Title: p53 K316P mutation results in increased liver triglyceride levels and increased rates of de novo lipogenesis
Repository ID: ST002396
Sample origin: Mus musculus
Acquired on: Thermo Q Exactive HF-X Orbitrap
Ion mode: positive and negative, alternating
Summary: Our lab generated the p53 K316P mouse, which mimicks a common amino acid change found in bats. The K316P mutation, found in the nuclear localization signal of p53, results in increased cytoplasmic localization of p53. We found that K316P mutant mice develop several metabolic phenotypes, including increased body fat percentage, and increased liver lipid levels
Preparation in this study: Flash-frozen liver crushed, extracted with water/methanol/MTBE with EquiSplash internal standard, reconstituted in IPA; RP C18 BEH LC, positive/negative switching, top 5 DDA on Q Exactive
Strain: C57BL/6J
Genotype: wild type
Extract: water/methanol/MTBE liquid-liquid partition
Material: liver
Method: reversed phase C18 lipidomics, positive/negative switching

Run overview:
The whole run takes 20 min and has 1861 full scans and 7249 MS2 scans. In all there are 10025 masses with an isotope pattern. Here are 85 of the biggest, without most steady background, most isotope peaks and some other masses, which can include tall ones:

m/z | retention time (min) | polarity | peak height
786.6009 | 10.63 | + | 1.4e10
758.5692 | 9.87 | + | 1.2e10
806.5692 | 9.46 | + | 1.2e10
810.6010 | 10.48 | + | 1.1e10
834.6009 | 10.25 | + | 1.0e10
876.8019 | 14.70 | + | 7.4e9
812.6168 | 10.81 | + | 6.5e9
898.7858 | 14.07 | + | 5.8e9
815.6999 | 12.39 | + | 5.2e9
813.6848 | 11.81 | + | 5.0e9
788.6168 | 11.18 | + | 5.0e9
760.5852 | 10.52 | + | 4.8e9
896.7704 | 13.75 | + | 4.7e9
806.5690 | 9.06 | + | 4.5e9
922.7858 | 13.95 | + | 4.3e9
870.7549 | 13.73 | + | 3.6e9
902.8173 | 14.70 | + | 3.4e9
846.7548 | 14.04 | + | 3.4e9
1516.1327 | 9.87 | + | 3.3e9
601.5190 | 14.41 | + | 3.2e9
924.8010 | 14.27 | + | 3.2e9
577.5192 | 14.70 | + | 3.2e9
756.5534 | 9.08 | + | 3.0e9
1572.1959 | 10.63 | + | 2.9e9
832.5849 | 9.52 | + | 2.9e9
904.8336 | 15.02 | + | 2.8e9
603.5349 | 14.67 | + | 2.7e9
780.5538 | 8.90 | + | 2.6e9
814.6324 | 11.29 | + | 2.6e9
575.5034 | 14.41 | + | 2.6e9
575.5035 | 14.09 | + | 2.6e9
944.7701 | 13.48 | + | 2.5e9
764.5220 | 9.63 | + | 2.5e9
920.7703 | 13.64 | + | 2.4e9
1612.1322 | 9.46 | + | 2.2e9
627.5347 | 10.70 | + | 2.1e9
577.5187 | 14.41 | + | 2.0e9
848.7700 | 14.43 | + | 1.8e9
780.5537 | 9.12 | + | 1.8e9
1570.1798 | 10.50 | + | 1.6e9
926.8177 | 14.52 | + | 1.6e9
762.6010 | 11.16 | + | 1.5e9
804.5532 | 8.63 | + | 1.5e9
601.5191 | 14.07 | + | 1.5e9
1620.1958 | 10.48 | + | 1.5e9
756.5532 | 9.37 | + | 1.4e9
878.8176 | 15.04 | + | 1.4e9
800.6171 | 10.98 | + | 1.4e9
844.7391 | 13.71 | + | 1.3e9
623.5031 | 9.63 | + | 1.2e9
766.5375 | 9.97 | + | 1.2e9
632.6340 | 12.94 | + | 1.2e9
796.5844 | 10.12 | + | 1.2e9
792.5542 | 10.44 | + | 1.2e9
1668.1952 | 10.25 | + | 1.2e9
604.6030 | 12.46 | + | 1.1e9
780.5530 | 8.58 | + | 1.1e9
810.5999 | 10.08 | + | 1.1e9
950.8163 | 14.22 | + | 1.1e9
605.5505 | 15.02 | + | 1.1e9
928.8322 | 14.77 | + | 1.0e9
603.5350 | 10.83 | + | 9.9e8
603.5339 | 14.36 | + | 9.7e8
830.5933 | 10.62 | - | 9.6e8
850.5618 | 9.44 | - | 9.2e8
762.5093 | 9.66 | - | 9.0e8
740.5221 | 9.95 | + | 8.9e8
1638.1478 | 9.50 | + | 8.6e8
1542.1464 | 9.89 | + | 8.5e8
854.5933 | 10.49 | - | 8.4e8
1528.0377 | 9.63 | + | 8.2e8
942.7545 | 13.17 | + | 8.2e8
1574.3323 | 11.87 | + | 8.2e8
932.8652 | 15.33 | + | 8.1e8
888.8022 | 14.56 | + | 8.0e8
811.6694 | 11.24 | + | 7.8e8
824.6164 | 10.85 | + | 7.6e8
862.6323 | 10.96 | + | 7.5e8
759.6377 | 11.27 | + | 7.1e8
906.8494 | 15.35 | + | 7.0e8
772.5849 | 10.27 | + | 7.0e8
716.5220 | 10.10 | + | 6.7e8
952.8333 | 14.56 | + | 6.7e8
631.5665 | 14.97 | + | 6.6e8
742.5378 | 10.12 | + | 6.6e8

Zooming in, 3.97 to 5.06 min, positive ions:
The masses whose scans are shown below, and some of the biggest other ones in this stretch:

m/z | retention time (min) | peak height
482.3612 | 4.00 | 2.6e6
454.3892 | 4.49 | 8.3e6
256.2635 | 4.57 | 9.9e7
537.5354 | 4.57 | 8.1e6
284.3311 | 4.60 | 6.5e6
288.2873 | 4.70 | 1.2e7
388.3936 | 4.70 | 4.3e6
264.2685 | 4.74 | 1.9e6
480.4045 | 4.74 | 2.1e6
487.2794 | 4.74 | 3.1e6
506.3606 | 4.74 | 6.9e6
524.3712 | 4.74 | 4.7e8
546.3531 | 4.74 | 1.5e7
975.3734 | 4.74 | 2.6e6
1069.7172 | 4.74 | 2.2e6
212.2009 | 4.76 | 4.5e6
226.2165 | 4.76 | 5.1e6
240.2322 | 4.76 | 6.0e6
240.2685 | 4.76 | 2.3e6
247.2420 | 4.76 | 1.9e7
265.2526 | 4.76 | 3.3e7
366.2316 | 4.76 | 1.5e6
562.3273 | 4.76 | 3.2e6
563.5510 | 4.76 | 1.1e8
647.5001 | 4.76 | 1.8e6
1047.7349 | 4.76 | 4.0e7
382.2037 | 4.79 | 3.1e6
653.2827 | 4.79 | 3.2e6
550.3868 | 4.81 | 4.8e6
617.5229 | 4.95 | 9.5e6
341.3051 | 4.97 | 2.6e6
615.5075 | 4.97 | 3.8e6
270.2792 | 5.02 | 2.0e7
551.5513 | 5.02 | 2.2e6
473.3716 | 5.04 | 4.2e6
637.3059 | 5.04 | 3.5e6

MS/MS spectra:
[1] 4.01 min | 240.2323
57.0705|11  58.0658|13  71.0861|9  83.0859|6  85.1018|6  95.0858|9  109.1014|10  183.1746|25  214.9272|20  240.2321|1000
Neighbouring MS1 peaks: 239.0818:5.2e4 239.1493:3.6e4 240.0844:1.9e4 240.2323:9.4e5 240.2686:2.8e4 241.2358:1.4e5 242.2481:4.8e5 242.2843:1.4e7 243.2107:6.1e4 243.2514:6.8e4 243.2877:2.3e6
Ion formula C15H30NO+; adduct and structure open. (p = 1.00).
Chance of each structure:
Lauric isopropanolamide, CCCCCCCCCCCC(=O)NCC(C)O as [M+H-H2O]+ 0.15
N-cyclopropyldodecanamide, CCCCCCCCCCCC(=O)NC1CC1 as [M+H]+ 0.04
N-(3-hydroxypropyl)dodecanamide, CCCCCCCCCCCC(=O)NCCCO as [M+H-H2O]+ 0.04
none of these 0.77
Peaks:
m/z 240.2321 C15H30NO+ (precursor)
m/z 183.1746 C12H23O+ (C3H7N lost)
m/z 109.1014 C8H13+
m/z 95.0858 C7H11+
m/z 85.1018 C6H13+
m/z 83.0859 C6H11+
m/z 71.0861 C5H11+
m/z 58.0658 C3H8N+
m/z 57.0705 C4H9+

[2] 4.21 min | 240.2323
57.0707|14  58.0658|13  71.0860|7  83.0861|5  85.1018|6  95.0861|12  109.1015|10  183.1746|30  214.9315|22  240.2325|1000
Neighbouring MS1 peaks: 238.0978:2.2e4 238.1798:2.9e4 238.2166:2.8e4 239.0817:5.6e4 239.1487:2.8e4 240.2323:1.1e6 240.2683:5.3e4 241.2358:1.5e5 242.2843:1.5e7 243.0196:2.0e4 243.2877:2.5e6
Ion formula C15H30NO+; adduct and structure open. (p = 1.00).
Chance of each structure:
Lauric isopropanolamide, CCCCCCCCCCCC(=O)NCC(C)O as [M+H-H2O]+ 0.15
N-cyclopropyldodecanamide, CCCCCCCCCCCC(=O)NC1CC1 as [M+H]+ 0.04
N-(3-hydroxypropyl)dodecanamide, CCCCCCCCCCCC(=O)NCCCO as [M+H-H2O]+ 0.04
none of these 0.77
Peaks:
m/z 240.2325 C15H30NO+ (precursor)
m/z 183.1746 C12H23O+ (C3H7N lost)
m/z 109.1015 C8H13+
m/z 95.0861 C7H11+
m/z 85.1018 C6H13+
m/z 83.0861 C6H11+
m/z 71.0860 C5H11+
m/z 58.0658 C3H8N+
m/z 57.0707 C4H9+

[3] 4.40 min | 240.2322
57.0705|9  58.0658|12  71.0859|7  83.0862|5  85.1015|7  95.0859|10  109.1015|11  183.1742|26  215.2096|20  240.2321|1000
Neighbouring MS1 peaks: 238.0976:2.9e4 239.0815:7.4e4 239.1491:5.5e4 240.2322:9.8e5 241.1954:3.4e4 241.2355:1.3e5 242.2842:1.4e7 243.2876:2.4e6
Ion formula C15H30NO+; adduct and structure open. (p = 1.00).
Chance of each structure:
Lauric isopropanolamide, CCCCCCCCCCCC(=O)NCC(C)O as [M+H-H2O]+ 0.15
N-cyclopropyldodecanamide, CCCCCCCCCCCC(=O)NC1CC1 as [M+H]+ 0.04
N-(3-hydroxypropyl)dodecanamide, CCCCCCCCCCCC(=O)NCCCO as [M+H-H2O]+ 0.04
none of these 0.77
Peaks:
m/z 240.2321 C15H30NO+ (precursor)
m/z 183.1742 C12H23O+ (C3H7N lost)
m/z 109.1015 C8H13+
m/z 95.0859 C7H11+
m/z 85.1015 C6H13+
m/z 83.0862 C6H11+
m/z 71.0859 C5H11+
m/z 58.0658 C3H8N+
m/z 57.0705 C4H9+

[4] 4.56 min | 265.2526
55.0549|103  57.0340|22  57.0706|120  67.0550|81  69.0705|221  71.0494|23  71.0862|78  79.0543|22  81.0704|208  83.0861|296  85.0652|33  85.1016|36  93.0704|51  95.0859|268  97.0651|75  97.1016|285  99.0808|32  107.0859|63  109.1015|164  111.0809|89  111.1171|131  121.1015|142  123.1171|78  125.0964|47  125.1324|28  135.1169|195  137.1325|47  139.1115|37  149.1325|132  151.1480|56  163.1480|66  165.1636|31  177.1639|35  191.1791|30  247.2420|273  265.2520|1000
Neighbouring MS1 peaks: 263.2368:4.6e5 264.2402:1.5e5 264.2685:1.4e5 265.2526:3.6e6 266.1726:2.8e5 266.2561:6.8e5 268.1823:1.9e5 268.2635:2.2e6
Ion formula C18H33O+; adduct and structure open. (p = 1.00).
Peaks:
m/z 265.2520 C18H33O+ (precursor)
m/z 247.2420 C18H31+ (H2O lost)
m/z 177.1639 C13H21+ (C5H12O lost)
m/z 165.1636 C12H21+
m/z 163.1480 C12H19+
m/z 151.1480 C11H19+
m/z 149.1325 C11H17+
m/z 139.1115 C9H15O+
m/z 137.1325 C10H17+
m/z 135.1169 C10H15+
m/z 125.1324 C9H17+
m/z 125.0964 C8H13O+
m/z 123.1171 C9H15+
m/z 121.1015 C9H13+
m/z 111.1171 C8H15+
m/z 111.0809 C7H11O+
m/z 109.1015 C8H13+
m/z 107.0859 C8H11+
m/z 99.0808 C6H11O+
m/z 97.1016 C7H13+
m/z 97.0651 C6H9O+
m/z 95.0859 C7H11+
m/z 93.0704 C7H9+
m/z 85.1016 C6H13+
m/z 85.0652 C5H9O+
m/z 83.0861 C6H11+
m/z 81.0704 C6H9+
m/z 79.0543 C6H7+
m/z 71.0862 C5H11+
m/z 71.0494 C4H7O+
m/z 69.0705 C5H9+
m/z 67.0550 C5H7+
m/z 57.0706 C4H9+
m/z 57.0340 C3H5O+
m/z 55.0549 C4H7+

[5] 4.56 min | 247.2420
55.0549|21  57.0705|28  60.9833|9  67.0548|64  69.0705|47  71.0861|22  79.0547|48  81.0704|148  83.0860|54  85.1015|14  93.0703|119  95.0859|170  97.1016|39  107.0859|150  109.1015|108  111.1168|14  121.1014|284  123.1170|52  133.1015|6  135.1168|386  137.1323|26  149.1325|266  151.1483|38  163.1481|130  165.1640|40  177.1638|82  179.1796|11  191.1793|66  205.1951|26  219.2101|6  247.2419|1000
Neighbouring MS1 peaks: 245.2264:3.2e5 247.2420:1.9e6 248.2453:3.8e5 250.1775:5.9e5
Appears at about the same time as scan 4, which has this ion among its fragments, so it may be a piece broken off in the ion source. Going by this scan only: Ion formula C18H31+; adduct and structure open. (p = 1.00).
Peaks:
m/z 247.2419 C18H31+ (precursor)
m/z 205.1951 C15H25+ (C3H6 lost)
m/z 191.1793 C14H23+ (C4H8 lost)
m/z 177.1638 C13H21+ (C5H10 lost)
m/z 165.1640 C12H21+ (C6H10 lost)
m/z 163.1481 C12H19+ (C6H12 lost)
m/z 151.1483 C11H19+ (C7H12 lost)
m/z 149.1325 C11H17+ (C7H14 lost)
m/z 137.1323 C10H17+
m/z 135.1168 C10H15+
m/z 123.1170 C9H15+
m/z 121.1014 C9H13+
m/z 109.1015 C8H13+
m/z 107.0859 C8H11+
m/z 97.1016 C7H13+
m/z 95.0859 C7H11+
m/z 93.0703 C7H9+
m/z 83.0860 C6H11+
m/z 81.0704 C6H9+
m/z 79.0547 C6H7+
m/z 71.0861 C5H11+
m/z 69.0705 C5H9+
m/z 67.0548 C5H7+
m/z 57.0705 C4H9+
m/z 55.0549 C4H7+

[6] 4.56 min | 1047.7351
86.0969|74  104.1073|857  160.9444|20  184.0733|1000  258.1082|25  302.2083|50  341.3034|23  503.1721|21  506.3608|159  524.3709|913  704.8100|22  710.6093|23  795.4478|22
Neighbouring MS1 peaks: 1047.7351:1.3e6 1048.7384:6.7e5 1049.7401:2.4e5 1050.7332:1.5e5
Ion formula C52H109N2O14P2+; adduct and structure open. (p = 0.99).
Peaks:
m/z 506.3608 C26H53NO6P+
m/z 184.0733 C5H15NO4P+
m/z 104.1073 C5H14NO+
m/z 86.0969 C5H12N+

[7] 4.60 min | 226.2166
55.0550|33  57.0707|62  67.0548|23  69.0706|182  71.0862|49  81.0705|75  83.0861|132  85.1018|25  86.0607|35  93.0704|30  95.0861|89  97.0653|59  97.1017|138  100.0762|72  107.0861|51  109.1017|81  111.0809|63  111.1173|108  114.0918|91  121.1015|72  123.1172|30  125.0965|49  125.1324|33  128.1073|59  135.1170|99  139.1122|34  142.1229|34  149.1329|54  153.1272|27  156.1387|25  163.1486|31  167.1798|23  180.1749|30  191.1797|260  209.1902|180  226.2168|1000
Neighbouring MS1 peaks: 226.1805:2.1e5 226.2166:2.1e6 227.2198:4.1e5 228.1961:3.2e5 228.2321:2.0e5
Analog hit: FA 18:1 amide | [M+H]+ | delta -56.0626 | -C4H8. That gives C14H27NO ([M+H]+). Suggests C4H8 fewer (shorter chain).
Peaks:
m/z 226.2168 C14H28NO+ (precursor)
m/z 209.1902 C14H25O+ (NH3 lost)
m/z 191.1797 C14H23+ (H2O + NH3 lost)
m/z 163.1486 C12H19+
m/z 156.1387 C9H18NO+ (C5H10 lost)
m/z 153.1272 C10H17O+ (C4H11N lost)
m/z 149.1329 C11H17+
m/z 142.1229 C8H16NO+ (C6H12 lost)
m/z 139.1122 C9H15O+ (C5H13N lost)
m/z 128.1073 C7H14NO+ (C7H14 lost)
m/z 125.1324 C9H17+
m/z 125.0965 C8H13O+
m/z 123.1172 C9H15+
m/z 121.1015 C9H13+
m/z 114.0918 C6H12NO+
m/z 111.1173 C8H15+
m/z 111.0809 C7H11O+
m/z 109.1017 C8H13+
m/z 107.0861 C8H11+
m/z 100.0762 C5H10NO+
m/z 97.1017 C7H13+
m/z 97.0653 C6H9O+
m/z 95.0861 C7H11+
m/z 93.0704 C7H9+
m/z 86.0607 C4H8NO+
m/z 85.1018 C6H13+
m/z 83.0861 C6H11+
m/z 81.0705 C6H9+
m/z 71.0862 C5H11+
m/z 69.0706 C5H9+
m/z 67.0548 C5H7+
m/z 57.0707 C4H9+
m/z 55.0550 C4H7+

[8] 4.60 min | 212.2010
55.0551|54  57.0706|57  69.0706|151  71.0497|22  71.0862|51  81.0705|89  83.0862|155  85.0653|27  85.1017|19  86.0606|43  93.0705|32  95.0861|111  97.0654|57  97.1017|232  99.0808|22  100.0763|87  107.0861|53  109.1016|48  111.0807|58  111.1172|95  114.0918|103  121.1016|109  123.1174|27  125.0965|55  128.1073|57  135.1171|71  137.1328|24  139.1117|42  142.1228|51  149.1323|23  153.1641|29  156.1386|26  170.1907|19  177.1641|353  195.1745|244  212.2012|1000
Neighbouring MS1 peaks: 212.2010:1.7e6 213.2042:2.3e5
Ion formula C13H26NO+; adduct and structure open. (p = 1.00).
Peaks:
m/z 212.2012 C13H26NO+ (precursor)
m/z 195.1745 C13H23O+ (NH3 lost)
m/z 177.1641 C13H21+ (H2O + NH3 lost)
m/z 170.1907 C11H24N+ (C2H2O lost)
m/z 156.1386 C9H18NO+ (C4H8 lost)
m/z 153.1641 C11H21+ (C2H5NO lost)
m/z 149.1323 C11H17+
m/z 142.1228 C8H16NO+ (C5H10 lost)
m/z 139.1117 C9H15O+ (C4H11N lost)
m/z 137.1328 C10H17+ (C3H9NO lost)
m/z 135.1171 C10H15+
m/z 128.1073 C7H14NO+ (C6H12 lost)
m/z 125.0965 C8H13O+ (C5H13N lost)
m/z 123.1174 C9H15+ (C4H11NO lost)
m/z 114.0918 C6H12NO+ (C7H14 lost)
m/z 111.1172 C8H15+
m/z 111.0807 C7H11O+
m/z 109.1016 C8H13+
m/z 107.0861 C8H11+
m/z 100.0763 C5H10NO+
m/z 99.0808 C6H11O+
m/z 97.1017 C7H13+
m/z 97.0654 C6H9O+
m/z 95.0861 C7H11+
m/z 93.0705 C7H9+
m/z 86.0606 C4H8NO+
m/z 85.1017 C6H13+
m/z 85.0653 C5H9O+
m/z 83.0862 C6H11+
m/z 81.0705 C6H9+
m/z 71.0862 C5H11+
m/z 71.0497 C4H7O+
m/z 69.0706 C5H9+
m/z 57.0706 C4H9+
m/z 55.0551 C4H7+

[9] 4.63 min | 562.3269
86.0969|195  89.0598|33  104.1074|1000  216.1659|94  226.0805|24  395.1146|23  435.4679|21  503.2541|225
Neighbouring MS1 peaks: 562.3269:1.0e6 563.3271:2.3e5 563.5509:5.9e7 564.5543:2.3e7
Tentatively the lipid LPC 18:0 (C26H54NO7P, [M+K]+). (p = 0.56).
Peaks:
m/z 503.2541 C23H45KO7P+ (C3H9N lost)
m/z 104.1074 C5H14NO+
m/z 86.0969 C5H12N+

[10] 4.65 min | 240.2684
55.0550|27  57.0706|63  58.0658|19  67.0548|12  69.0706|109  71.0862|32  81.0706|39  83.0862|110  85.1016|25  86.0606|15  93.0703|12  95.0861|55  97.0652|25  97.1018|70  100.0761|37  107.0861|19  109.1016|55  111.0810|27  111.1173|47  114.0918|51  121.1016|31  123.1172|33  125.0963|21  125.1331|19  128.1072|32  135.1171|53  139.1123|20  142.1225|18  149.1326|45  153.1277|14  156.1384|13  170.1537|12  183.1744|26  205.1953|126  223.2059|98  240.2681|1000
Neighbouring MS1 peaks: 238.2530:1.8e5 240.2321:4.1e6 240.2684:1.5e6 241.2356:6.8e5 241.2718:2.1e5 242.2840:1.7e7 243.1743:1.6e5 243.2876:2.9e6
Ion C16H34N+, likely [M+H]+ of C16H33N; structure open. (p = 0.72) The spectrum may be mixed.
Peaks:
m/z 240.2681 C16H34N+ (precursor)
m/z 125.1331 C9H17+
m/z 123.1172 C9H15+
m/z 111.1173 C8H15+
m/z 109.1016 C8H13+
m/z 97.1018 C7H13+
m/z 95.0861 C7H11+
m/z 85.1016 C6H13+
m/z 83.0862 C6H11+
m/z 81.0706 C6H9+
m/z 71.0862 C5H11+
m/z 69.0706 C5H9+
m/z 67.0548 C5H7+
m/z 58.0658 C3H8N+
m/z 57.0706 C4H9+
m/z 55.0550 C4H7+

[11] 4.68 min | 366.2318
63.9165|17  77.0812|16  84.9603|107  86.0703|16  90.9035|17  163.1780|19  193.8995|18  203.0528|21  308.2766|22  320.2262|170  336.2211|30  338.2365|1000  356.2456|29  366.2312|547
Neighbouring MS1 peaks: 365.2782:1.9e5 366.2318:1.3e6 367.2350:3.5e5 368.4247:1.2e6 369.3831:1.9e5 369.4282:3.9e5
Neutral losses: CH2O2 to 320.2262. Tentative formulas, best first: C17H36NO5S+ 0.15.

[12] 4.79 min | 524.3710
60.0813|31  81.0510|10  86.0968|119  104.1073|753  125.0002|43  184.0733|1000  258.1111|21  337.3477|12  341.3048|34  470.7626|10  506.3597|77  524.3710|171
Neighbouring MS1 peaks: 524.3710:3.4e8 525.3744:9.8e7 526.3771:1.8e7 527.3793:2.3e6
Comes out with scan 9, and together they fit one molecule, C26H54NO7P, as [M+K]+ there and [M+H]+ here. Level 3: LPC 18:0 | C26H54NO7P | [M+H]+. Branching and the place of the chain on the backbone are not determined.
Peaks:
m/z 524.3710 C26H55NO7P+ (precursor)
m/z 184.0733 C5H15NO4P+
m/z 125.0002 C2H6O4P+
m/z 104.1073 C5H14NO+
m/z 86.0968 C5H12N+

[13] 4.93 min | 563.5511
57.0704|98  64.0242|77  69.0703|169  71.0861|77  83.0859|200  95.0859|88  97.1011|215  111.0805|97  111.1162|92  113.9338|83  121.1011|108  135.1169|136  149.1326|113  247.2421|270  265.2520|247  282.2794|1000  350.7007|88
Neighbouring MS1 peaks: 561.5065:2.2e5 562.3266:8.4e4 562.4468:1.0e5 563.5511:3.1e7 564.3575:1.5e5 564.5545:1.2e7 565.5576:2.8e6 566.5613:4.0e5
Ion formula C36H71N2O2+; adduct and structure open. (p = 1.00).
Peaks:
m/z 282.2794 C18H36NO+
m/z 247.2421 C18H31+
m/z 149.1326 C11H17+
m/z 135.1169 C10H15+
m/z 121.1011 C9H13+
m/z 111.1162 C8H15+
m/z 111.0805 C7H11O+
m/z 97.1011 C7H13+
m/z 95.0859 C7H11+
m/z 83.0859 C6H11+
m/z 71.0861 C5H11+
m/z 69.0703 C5H9+
m/z 57.0704 C4H9+

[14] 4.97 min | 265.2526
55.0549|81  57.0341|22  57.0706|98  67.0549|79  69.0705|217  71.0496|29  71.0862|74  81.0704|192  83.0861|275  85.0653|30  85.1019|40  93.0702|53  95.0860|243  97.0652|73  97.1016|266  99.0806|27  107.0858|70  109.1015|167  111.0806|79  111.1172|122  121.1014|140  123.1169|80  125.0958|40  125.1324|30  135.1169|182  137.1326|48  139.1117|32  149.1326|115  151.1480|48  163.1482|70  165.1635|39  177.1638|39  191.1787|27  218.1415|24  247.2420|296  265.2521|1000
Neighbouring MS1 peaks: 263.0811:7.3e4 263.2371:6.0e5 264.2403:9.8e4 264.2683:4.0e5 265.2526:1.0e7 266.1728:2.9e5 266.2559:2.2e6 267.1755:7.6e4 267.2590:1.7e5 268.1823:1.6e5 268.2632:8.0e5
Ion formula C18H33O+; adduct and structure open. (p = 1.00).
Peaks:
m/z 265.2521 C18H33O+ (precursor)
m/z 247.2420 C18H31+ (H2O lost)
m/z 177.1638 C13H21+ (C5H12O lost)
m/z 165.1635 C12H21+
m/z 163.1482 C12H19+
m/z 151.1480 C11H19+
m/z 149.1326 C11H17+
m/z 139.1117 C9H15O+
m/z 137.1326 C10H17+
m/z 135.1169 C10H15+
m/z 125.1324 C9H17+
m/z 125.0958 C8H13O+
m/z 123.1169 C9H15+
m/z 121.1014 C9H13+
m/z 111.1172 C8H15+
m/z 111.0806 C7H11O+
m/z 109.1015 C8H13+
m/z 107.0858 C8H11+
m/z 99.0806 C6H11O+
m/z 97.1016 C7H13+
m/z 97.0652 C6H9O+
m/z 95.0860 C7H11+
m/z 93.0702 C7H9+
m/z 85.1019 C6H13+
m/z 85.0653 C5H9O+
m/z 83.0861 C6H11+
m/z 81.0704 C6H9+
m/z 71.0862 C5H11+
m/z 71.0496 C4H7O+
m/z 69.0705 C5H9+
m/z 67.0549 C5H7+
m/z 57.0706 C4H9+
m/z 57.0341 C3H5O+
m/z 55.0549 C4H7+

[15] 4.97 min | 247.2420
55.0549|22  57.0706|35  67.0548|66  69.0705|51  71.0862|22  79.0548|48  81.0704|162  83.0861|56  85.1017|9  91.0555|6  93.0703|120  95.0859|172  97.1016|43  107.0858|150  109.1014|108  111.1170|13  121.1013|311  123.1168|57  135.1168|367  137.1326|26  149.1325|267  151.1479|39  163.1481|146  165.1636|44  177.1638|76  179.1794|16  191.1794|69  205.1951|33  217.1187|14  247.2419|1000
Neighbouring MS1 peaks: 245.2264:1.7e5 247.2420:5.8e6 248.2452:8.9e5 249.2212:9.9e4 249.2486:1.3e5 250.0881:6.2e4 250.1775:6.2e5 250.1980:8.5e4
This mass peaks at the same time as that of scan 4, which has this ion among its fragments, so it may be a piece broken off in the ion source. From this scan alone: Ion formula C18H31+; adduct and structure open. (p = 1.00).
Peaks:
m/z 247.2419 C18H31+ (precursor)
m/z 205.1951 C15H25+ (C3H6 lost)
m/z 191.1794 C14H23+ (C4H8 lost)
m/z 179.1794 C13H23+ (C5H8 lost)
m/z 177.1638 C13H21+ (C5H10 lost)
m/z 165.1636 C12H21+ (C6H10 lost)
m/z 163.1481 C12H19+ (C6H12 lost)
m/z 151.1479 C11H19+ (C7H12 lost)
m/z 149.1325 C11H17+ (C7H14 lost)
m/z 137.1326 C10H17+
m/z 135.1168 C10H15+
m/z 123.1168 C9H15+
m/z 121.1013 C9H13+
m/z 109.1014 C8H13+
m/z 107.0858 C8H11+
m/z 97.1016 C7H13+
m/z 95.0859 C7H11+
m/z 93.0703 C7H9+
m/z 83.0861 C6H11+
m/z 81.0704 C6H9+
m/z 79.0548 C6H7+
m/z 71.0862 C5H11+
m/z 69.0705 C5H9+
m/z 67.0548 C5H7+
m/z 57.0706 C4H9+
m/z 55.0549 C4H7+

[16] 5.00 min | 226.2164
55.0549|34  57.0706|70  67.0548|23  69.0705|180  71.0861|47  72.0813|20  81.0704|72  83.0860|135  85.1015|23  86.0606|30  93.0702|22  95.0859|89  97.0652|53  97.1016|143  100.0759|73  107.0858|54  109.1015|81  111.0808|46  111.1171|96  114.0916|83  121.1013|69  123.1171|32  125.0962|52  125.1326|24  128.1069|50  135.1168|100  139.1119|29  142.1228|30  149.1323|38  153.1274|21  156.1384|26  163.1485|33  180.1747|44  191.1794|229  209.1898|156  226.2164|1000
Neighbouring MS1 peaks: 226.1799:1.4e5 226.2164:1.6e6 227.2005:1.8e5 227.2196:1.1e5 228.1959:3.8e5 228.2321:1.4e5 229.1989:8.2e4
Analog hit: FA 18:1 amide | [M+H]+ | delta -56.0626 | -C4H8. So [M+H]+ of C14H27NO. Reads as C4H8 fewer (shorter chain).
Peaks:
m/z 226.2164 C14H28NO+ (precursor)
m/z 209.1898 C14H25O+ (NH3 lost)
m/z 191.1794 C14H23+ (H2O + NH3 lost)
m/z 163.1485 C12H19+
m/z 156.1384 C9H18NO+ (C5H10 lost)
m/z 153.1274 C10H17O+ (C4H11N lost)
m/z 149.1323 C11H17+
m/z 142.1228 C8H16NO+ (C6H12 lost)
m/z 139.1119 C9H15O+ (C5H13N lost)
m/z 128.1069 C7H14NO+ (C7H14 lost)
m/z 125.1326 C9H17+
m/z 125.0962 C8H13O+
m/z 123.1171 C9H15+
m/z 121.1013 C9H13+
m/z 114.0916 C6H12NO+
m/z 111.1171 C8H15+
m/z 111.0808 C7H11O+
m/z 109.1015 C8H13+
m/z 107.0858 C8H11+
m/z 100.0759 C5H10NO+
m/z 97.1016 C7H13+
m/z 97.0652 C6H9O+
m/z 95.0859 C7H11+
m/z 93.0702 C7H9+
m/z 86.0606 C4H8NO+
m/z 85.1015 C6H13+
m/z 83.0860 C6H11+
m/z 81.0704 C6H9+
m/z 72.0813 C4H10N+
m/z 71.0861 C5H11+
m/z 69.0705 C5H9+
m/z 67.0548 C5H7+
m/z 57.0706 C4H9+
m/z 55.0549 C4H7+

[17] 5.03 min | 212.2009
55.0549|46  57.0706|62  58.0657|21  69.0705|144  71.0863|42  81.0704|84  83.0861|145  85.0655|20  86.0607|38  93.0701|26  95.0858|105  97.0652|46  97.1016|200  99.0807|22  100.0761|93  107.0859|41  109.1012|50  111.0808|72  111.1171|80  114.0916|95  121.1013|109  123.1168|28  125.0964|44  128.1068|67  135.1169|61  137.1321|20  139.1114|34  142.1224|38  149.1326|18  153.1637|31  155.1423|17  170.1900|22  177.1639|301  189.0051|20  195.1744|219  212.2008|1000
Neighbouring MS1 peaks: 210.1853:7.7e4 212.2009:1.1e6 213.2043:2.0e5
Ion formula C13H26NO+; adduct and structure open. (p = 1.00).
Peaks:
m/z 212.2008 C13H26NO+ (precursor)
m/z 195.1744 C13H23O+ (NH3 lost)
m/z 177.1639 C13H21+ (H2O + NH3 lost)
m/z 170.1900 C11H24N+ (C2H2O lost)
m/z 153.1637 C11H21+ (C2H5NO lost)
m/z 149.1326 C11H17+
m/z 142.1224 C8H16NO+ (C5H10 lost)
m/z 139.1114 C9H15O+ (C4H11N lost)
m/z 137.1321 C10H17+ (C3H9NO lost)
m/z 135.1169 C10H15+
m/z 128.1068 C7H14NO+ (C6H12 lost)
m/z 125.0964 C8H13O+ (C5H13N lost)
m/z 123.1168 C9H15+ (C4H11NO lost)
m/z 114.0916 C6H12NO+ (C7H14 lost)
m/z 111.1171 C8H15+
m/z 111.0808 C7H11O+
m/z 109.1012 C8H13+
m/z 107.0859 C8H11+
m/z 100.0761 C5H10NO+
m/z 99.0807 C6H11O+
m/z 97.1016 C7H13+
m/z 97.0652 C6H9O+
m/z 95.0858 C7H11+
m/z 93.0701 C7H9+
m/z 86.0607 C4H8NO+
m/z 85.0655 C5H9O+
m/z 83.0861 C6H11+
m/z 81.0704 C6H9+
m/z 71.0863 C5H11+
m/z 69.0705 C5H9+
m/z 58.0657 C3H8N+
m/z 57.0706 C4H9+
m/z 55.0549 C4H7+

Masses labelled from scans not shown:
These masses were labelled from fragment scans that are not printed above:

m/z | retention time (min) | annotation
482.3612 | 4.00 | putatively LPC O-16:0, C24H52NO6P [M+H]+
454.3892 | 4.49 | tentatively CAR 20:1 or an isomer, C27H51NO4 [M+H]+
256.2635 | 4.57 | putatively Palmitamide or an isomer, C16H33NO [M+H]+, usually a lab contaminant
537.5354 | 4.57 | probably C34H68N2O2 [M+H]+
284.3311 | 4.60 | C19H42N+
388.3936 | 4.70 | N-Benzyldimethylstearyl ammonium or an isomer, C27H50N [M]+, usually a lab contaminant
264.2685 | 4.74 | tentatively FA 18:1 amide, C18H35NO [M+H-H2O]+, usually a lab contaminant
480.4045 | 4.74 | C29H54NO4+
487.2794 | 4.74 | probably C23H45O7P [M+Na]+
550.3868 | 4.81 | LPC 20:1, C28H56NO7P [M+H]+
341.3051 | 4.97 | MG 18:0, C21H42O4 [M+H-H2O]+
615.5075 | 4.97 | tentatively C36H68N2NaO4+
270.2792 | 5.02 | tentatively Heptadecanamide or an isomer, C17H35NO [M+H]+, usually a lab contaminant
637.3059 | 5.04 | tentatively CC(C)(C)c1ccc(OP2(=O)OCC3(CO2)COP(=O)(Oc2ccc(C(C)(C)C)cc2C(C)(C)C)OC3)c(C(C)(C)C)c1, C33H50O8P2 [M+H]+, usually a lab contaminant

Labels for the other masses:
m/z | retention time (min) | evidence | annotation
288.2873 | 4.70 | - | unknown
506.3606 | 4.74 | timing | probably [M+H-H2O]+ of the molecule that gives 524.3712 (LPC 18:0)
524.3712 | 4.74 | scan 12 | LPC 18:0, C26H54NO7P [M+H]+
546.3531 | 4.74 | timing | probably [M+Na]+ of the molecule that gives 524.3712 (LPC 18:0)
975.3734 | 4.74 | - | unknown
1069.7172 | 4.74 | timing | probably [2M+Na]+ of the molecule that gives 524.3712 (LPC 18:0)
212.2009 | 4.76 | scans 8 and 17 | C13H26NO+
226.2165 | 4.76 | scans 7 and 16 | probably C14H27NO [M+H]+
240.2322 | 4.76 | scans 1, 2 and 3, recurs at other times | C15H30NO+ (perhaps background, or a peak's tail)
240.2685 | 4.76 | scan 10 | probably C16H33N [M+H]+ (the spectrum may be mixed)
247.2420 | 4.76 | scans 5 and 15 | C18H31+
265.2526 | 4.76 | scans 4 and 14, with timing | probably [M+H-NH3]+ of the molecule that gives 264.2685 (tentatively FA 18:1 amide), usually a lab contaminant
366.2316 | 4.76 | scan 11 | unknown
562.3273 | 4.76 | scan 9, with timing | probably [M+K]+ of the molecule that gives 524.3712 (LPC 18:0)
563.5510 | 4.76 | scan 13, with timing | probably [2M+H]+ of the molecule that gives 264.2685 (tentatively FA 18:1 amide), usually a lab contaminant
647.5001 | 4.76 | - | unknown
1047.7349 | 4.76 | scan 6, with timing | probably [2M+H]+ of the molecule that gives 524.3712 (LPC 18:0)
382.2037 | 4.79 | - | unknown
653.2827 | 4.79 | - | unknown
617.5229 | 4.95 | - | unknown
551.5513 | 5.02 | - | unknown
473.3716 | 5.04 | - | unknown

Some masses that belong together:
- At 4.74 min, 6 masses probably come from one molecule, LPC 18:0 (C26H54NO7P): 524.3712 [M+H]+, 546.3531 [M+Na]+, 562.3273 [M+K]+, 506.3606 [M+H-H2O]+, 1047.7349 [2M+H]+ and 1069.7172 [2M+Na]+.
- At 4.74 min, 3 masses probably come from one molecule, tentatively FA 18:1 amide (C18H35NO), usually a lab contaminant: 264.2685 [M+H-H2O]+, 563.5510 [2M+H]+ and 265.2526 [M+H-NH3]+.